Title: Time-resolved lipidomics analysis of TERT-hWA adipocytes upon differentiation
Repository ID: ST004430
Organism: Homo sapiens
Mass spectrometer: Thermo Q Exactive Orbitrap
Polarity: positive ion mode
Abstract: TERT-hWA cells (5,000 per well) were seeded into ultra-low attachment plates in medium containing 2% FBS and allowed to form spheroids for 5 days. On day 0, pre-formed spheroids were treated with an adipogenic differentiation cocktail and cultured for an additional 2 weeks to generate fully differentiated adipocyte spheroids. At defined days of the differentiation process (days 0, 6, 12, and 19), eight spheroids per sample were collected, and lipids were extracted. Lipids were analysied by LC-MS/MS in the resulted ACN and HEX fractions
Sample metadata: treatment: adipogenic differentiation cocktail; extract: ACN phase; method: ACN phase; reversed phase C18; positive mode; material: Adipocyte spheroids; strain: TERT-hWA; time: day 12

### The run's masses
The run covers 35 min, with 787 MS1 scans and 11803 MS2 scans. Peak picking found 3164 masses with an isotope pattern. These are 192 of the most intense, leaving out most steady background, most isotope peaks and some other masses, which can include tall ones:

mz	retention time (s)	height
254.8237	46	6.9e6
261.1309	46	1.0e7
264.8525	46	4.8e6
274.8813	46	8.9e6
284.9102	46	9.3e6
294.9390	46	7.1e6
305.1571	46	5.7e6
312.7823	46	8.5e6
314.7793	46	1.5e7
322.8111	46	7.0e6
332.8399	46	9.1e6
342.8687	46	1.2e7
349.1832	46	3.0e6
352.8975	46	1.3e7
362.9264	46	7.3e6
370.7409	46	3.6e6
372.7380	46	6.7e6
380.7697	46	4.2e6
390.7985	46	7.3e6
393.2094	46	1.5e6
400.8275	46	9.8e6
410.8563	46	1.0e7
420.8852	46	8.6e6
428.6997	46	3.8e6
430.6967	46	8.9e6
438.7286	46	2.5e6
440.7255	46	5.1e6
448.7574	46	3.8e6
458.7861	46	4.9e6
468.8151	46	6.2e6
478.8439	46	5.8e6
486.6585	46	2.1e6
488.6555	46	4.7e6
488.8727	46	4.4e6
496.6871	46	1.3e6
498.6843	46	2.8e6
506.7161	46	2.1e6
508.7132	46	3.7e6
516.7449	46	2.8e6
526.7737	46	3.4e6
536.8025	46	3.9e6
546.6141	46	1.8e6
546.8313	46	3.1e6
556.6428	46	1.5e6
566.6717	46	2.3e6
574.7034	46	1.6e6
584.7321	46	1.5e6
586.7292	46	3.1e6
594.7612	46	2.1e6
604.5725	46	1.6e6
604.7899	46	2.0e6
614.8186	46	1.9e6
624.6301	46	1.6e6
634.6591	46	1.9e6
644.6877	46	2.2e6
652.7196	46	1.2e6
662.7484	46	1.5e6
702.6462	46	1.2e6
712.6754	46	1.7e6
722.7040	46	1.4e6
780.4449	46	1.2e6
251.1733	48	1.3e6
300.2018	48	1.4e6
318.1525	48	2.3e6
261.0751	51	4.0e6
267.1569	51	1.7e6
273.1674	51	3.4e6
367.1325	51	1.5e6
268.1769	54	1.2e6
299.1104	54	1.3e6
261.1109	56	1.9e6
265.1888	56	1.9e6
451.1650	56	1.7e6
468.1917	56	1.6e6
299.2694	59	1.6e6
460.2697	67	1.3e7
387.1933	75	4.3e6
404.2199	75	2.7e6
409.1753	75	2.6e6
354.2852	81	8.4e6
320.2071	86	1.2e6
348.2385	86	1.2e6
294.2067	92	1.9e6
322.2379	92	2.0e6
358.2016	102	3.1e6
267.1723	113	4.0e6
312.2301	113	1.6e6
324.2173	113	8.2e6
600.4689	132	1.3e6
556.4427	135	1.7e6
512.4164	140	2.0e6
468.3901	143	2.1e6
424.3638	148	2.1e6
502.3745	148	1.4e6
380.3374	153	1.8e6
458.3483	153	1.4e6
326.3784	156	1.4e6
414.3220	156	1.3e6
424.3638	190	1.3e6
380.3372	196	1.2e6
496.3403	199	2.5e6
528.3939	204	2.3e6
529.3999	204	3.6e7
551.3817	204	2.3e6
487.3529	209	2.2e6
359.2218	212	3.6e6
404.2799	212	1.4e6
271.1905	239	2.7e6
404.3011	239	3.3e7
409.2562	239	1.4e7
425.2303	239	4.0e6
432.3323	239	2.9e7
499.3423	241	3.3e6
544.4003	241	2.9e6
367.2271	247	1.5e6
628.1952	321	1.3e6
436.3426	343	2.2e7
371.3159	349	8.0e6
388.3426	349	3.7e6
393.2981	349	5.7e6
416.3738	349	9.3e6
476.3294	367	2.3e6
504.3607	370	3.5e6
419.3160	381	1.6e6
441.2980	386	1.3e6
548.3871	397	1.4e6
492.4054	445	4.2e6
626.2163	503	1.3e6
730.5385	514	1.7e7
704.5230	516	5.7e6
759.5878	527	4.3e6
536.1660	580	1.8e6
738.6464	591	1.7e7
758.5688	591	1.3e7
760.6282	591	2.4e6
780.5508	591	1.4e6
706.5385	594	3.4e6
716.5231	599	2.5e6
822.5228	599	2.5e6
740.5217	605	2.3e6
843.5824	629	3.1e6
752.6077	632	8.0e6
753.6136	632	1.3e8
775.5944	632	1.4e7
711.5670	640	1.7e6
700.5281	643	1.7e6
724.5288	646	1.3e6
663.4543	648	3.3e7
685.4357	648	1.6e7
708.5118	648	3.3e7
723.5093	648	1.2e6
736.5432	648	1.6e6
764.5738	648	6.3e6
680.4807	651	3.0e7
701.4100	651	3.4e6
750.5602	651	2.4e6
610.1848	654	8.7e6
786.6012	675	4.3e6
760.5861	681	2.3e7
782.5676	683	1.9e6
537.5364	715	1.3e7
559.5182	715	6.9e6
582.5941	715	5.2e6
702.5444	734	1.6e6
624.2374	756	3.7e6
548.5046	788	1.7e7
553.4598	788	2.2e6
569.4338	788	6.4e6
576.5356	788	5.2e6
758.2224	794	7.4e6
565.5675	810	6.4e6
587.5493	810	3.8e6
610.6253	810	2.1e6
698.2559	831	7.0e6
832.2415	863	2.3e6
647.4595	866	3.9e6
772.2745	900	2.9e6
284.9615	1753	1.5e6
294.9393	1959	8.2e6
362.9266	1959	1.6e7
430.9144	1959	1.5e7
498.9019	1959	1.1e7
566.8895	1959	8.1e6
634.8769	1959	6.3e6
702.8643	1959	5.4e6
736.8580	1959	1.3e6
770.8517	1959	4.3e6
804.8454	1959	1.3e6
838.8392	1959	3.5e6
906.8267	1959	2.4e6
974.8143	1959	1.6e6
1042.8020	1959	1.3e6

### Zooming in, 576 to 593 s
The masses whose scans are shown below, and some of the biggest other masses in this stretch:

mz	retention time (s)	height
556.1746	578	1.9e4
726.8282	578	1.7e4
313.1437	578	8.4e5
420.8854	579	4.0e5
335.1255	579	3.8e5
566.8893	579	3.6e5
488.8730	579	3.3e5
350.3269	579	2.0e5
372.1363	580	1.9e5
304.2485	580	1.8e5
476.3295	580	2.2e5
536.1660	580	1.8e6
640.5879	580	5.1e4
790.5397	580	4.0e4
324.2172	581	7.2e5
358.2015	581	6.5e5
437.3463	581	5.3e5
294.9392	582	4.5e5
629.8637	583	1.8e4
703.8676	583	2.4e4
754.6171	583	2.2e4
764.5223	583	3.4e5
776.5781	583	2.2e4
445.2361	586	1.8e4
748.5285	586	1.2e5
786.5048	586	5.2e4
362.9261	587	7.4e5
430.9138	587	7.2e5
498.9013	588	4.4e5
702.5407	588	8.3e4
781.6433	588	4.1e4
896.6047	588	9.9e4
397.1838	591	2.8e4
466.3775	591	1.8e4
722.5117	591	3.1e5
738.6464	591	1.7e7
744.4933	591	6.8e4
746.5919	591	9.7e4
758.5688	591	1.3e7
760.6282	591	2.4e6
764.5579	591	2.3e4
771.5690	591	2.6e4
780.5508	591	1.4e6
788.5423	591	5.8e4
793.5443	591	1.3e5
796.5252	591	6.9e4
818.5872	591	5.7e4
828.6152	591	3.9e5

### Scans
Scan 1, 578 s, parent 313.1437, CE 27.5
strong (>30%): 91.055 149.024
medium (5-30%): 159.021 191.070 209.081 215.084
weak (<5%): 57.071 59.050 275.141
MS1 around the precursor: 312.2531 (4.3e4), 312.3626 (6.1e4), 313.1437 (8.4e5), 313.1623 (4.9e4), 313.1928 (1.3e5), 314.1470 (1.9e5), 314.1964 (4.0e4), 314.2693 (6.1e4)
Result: Likely Benzyl butyl phthalate, CCCCOC(=O)c1ccccc1C(=O)OCc1ccccc1 or a close isomer (C19H20O4, [M+H]+). (p = 0.83). Class: Benzene and substituted derivatives.
Fragment ions: 91.055 C7H7+; 149.024 C8H5O3+; 191.070 C11H11O3+; 209.081 C11H13O4+

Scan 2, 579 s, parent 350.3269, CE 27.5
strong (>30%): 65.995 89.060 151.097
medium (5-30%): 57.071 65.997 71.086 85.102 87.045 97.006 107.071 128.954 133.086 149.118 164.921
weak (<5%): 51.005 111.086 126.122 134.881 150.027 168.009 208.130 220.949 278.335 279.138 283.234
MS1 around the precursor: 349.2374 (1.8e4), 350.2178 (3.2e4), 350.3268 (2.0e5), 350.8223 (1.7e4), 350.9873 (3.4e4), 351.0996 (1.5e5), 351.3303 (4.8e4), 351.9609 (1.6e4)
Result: Likely formula C19H40O4 ([M+NH4]+, ion C19H44NO4+). (p = 0.89).
Fragment ions: 57.071 C4H9+; 71.086 C5H11+; 85.102 C6H13+; 87.045 C4H7O2+; 107.071 C4H11O3+; 149.118 C7H17O3+; 151.097 C6H15O4+
Candidates for C19H40O4 [M+NH4]+, with the chance of each: 2-[2-(2-tridecoxyethoxy)ethoxy]ethanol, CCCCCCCCCCCCCOCCOCCOCCO, p=0.49; 2-[2-(2-tridecan-2-yloxyethoxy)ethoxy]ethanol, CCCCCCCCCCCC(C)OCCOCCOCCO, p=0.05; something else, p=0.46

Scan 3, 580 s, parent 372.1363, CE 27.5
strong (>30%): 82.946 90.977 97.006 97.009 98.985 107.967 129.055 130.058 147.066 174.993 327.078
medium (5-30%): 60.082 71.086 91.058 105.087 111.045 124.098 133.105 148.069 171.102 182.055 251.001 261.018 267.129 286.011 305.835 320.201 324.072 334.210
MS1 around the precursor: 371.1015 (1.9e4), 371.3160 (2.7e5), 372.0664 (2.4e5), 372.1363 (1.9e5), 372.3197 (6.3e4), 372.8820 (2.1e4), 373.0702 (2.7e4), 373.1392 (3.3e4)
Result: Precursor loses C2H7N to 327.078. Fragments with one fitting formula: 171.102 C9H15O3+, 147.066 C6H11O4+, 129.055 C6H9O3+, 111.045 C6H7O2+. No confident formula. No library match. The spectrum may be mixed.

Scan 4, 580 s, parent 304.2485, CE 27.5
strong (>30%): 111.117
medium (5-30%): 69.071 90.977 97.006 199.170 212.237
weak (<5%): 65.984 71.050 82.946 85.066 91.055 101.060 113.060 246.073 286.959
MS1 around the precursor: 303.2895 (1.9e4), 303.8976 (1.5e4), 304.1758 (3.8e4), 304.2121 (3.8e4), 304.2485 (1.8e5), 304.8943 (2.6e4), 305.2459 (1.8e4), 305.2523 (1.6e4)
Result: [M+NH4]+ of C16H30O4, probably 2,2,4-Trimethyl-1,3-pentadienol diisobutyrate, CC(C)C(=O)OCC(C)(C)C(OC(=O)C(C)C)C(C)C. (p = 0.87).
Fragment ions: 69.071 C5H9+; 71.050 C4H7O+ (piece *C(=O)C(C)C); 111.117 C8H15+; 199.170 C12H23O2+; 212.237 C14H30N+ (C2H4O4 lost)
Candidates for C16H30O4 [M+NH4]+, with the chance of each: 2,2,4-Trimethyl-1,3-pentadienol diisobutyrate, CC(C)C(=O)OCC(C)(C)C(OC(=O)C(C)C)C(C)C, p=0.87; (3-butanoyloxy-2,2,4-trimethylpentyl) butanoate, CCCC(=O)OCC(C)(C)C(OC(=O)CCC)C(C)C, p=0.04; something else, p=0.09

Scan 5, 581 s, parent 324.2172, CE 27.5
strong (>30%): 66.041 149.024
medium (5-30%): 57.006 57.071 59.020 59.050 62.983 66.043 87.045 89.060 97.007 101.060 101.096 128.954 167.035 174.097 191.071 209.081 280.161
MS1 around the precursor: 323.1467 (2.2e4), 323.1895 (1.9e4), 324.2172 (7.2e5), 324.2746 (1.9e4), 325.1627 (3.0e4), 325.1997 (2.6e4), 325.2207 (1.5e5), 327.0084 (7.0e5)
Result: Likely formula C18H26O4 ([M+NH4]+, ion C18H30NO4+). (p = 0.88).
Fragment ions: 57.071 C4H9+; 59.050 C3H7O+; 87.045 C4H7O2+; 101.060 C5H9O2+; 101.096 C6H13O+; 149.024 C8H5O3+; 167.035 C8H7O4+; 209.081 C11H13O4+
Candidates for C18H26O4 [M+NH4]+, with the chance of each: 4-O-heptyl 1-O-propyl benzene-1,4-dicarboxylate, CCCCCCCOC(=O)c1ccc(C(=O)OCCC)cc1, p=0.05; 2-O-heptyl 1-O-propyl benzene-1,2-dicarboxylate, CCCCCCCOC(=O)c1ccccc1C(=O)OCCC, p=0.05; something else, p=0.90

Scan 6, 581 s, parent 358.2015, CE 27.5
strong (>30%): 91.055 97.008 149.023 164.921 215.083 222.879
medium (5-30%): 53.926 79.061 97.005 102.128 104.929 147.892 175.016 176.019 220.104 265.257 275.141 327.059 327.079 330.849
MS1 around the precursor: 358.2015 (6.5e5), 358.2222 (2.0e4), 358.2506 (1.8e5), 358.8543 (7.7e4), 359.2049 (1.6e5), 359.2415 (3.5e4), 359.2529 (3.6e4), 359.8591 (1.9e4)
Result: Best ion formula, uncertain: C21H28NO4+. This spectrum alone may not be enough to confirm it. Some main peaks are unassigned, so the spectrum may be mixed.

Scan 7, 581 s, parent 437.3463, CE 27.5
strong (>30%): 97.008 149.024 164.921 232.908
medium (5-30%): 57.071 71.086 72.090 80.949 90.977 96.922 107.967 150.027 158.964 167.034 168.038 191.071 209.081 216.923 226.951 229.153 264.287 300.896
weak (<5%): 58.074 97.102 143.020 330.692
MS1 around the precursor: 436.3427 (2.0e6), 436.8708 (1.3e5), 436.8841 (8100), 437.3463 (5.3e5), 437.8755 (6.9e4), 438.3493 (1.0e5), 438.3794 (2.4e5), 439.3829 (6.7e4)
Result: Composition C26H46NO4+; not identified further. What was isolated is the M+1 isotope of that ion.

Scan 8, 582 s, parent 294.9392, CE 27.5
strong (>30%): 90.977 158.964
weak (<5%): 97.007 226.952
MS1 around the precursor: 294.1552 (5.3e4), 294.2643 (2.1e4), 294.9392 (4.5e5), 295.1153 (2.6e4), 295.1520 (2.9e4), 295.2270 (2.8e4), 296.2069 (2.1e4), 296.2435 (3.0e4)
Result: Likely salt cluster ion. (p = 0.80)

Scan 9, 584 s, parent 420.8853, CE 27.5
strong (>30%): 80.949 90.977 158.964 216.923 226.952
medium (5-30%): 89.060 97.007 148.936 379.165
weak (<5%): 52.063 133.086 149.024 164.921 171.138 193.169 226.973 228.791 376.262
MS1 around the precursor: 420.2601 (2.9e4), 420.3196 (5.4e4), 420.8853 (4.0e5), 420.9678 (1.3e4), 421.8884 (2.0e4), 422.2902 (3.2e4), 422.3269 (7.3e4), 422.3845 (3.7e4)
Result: Likely inorganic or metal-containing ion. (p = 0.80)

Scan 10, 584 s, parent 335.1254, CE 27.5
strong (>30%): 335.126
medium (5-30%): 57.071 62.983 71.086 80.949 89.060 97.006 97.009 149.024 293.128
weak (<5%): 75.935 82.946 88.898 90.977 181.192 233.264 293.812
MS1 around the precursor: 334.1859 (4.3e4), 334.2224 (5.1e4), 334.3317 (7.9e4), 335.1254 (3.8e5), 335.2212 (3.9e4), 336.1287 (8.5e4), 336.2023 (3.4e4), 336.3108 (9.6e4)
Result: Composition C19H20NaO4+; not identified further. This ion alone may not settle the call.

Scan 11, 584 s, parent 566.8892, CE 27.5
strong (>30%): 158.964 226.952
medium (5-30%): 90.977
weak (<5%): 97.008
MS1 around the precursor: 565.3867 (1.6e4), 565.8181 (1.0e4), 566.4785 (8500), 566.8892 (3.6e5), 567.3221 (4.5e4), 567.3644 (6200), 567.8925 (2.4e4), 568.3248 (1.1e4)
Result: Likely salt cluster ion. (p = 0.80)

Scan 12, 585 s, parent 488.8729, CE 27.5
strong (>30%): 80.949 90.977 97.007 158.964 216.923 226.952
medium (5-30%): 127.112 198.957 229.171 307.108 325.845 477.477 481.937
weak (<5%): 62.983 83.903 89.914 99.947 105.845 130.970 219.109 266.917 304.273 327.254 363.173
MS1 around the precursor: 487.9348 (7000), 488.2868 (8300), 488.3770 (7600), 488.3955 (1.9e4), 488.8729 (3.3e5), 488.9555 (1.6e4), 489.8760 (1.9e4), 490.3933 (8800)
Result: Likely inorganic or metal-containing ion. (p = 0.80)

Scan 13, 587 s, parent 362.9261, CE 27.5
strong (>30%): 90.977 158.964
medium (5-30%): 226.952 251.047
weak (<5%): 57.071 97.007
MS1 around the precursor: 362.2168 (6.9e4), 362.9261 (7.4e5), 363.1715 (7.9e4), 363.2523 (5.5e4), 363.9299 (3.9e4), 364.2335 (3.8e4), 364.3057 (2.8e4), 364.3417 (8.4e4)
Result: Likely salt cluster ion. (p = 0.94)

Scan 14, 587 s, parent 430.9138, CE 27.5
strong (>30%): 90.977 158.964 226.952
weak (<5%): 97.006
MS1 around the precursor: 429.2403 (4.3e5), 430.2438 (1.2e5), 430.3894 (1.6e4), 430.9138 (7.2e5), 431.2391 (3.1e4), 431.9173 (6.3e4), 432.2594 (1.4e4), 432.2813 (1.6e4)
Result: Likely salt cluster ion. (p = 0.84)

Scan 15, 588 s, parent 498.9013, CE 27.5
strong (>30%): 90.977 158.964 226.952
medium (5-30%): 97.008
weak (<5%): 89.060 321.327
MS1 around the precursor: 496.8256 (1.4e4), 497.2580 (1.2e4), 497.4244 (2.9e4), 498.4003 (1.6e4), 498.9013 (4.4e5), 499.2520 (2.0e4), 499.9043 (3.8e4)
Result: Likely salt cluster ion. (p = 0.96)

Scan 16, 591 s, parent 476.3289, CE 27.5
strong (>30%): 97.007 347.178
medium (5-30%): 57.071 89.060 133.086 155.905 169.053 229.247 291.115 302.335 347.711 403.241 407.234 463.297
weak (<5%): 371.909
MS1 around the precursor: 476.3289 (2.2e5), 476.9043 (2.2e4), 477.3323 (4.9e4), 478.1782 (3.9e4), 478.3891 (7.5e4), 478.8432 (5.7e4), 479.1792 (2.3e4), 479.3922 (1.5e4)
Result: Best ion formula, uncertain: C28H47NO3P+. (p = 0.73).
Fragment ions: 57.071 C4H9+; 291.115 C16H20O3P+; 347.178 C20H28O3P+; 403.241 C24H36O3P+ (C4H11N lost)

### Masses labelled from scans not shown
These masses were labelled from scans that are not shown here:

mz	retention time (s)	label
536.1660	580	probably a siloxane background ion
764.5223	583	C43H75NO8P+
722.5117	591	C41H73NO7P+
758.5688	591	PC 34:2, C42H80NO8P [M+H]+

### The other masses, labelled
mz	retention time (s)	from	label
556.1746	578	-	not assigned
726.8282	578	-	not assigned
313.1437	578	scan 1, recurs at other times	likely Benzyl butyl phthalate or an isomer, C19H20O4 [M+H]+, usually a lab contaminant (perhaps background, or a peak's tail)
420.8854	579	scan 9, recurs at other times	probably an inorganic or metal-containing ion (perhaps background, or a peak's tail)
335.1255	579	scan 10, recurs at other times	probably C19H20NaO4+ (perhaps background, or a peak's tail)
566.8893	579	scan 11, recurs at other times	probably a salt cluster ion (perhaps background, or a peak's tail)
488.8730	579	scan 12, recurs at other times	probably an inorganic or metal-containing ion (perhaps background, or a peak's tail)
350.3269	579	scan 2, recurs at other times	probably C19H40O4 [M+NH4]+ (perhaps background, or a peak's tail)
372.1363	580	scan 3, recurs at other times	not assigned (perhaps background, or a peak's tail)
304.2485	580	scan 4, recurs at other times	likely 2,2,4-Trimethyl-1,3-pentadienol diisobutyrate, C16H30O4 [M+NH4]+, usually a lab contaminant (perhaps background, or a peak's tail)
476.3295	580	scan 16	tentatively C28H47NO3P+
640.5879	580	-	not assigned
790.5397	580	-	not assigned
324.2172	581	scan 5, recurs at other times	probably C18H26O4 [M+NH4]+ (perhaps background, or a peak's tail)
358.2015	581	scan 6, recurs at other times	tentatively C21H28NO4+ (the spectrum may be mixed) (perhaps background, or a peak's tail)
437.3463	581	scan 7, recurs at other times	perhaps an isotope peak of C26H46NO4+ (perhaps background, or a peak's tail)
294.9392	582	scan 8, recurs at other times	probably a salt cluster ion (perhaps background, or a peak's tail)
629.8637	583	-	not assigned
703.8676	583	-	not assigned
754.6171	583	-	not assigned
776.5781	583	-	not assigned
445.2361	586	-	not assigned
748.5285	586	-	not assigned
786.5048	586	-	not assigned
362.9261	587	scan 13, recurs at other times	probably a salt cluster ion (perhaps background, or a peak's tail)
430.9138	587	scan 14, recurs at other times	probably a salt cluster ion (perhaps background, or a peak's tail)
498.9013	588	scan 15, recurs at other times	probably a salt cluster ion (perhaps background, or a peak's tail)
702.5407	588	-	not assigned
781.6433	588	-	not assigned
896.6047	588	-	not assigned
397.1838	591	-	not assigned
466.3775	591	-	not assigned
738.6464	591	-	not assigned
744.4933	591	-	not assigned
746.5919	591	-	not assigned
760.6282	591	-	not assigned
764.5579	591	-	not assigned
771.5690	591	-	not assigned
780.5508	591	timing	probably [M+Na]+ of the molecule that gives 758.5688 (PC 34:2)
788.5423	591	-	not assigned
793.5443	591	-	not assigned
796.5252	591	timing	probably [M+K]+ of the molecule that gives 758.5688 (PC 34:2)
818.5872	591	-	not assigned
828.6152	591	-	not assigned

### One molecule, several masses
- At 591 s, 3 masses probably come from one molecule, PC 34:2 (C42H80NO8P): 758.5688 [M+H]+, 780.5508 [M+Na]+ and 796.5252 [M+K]+.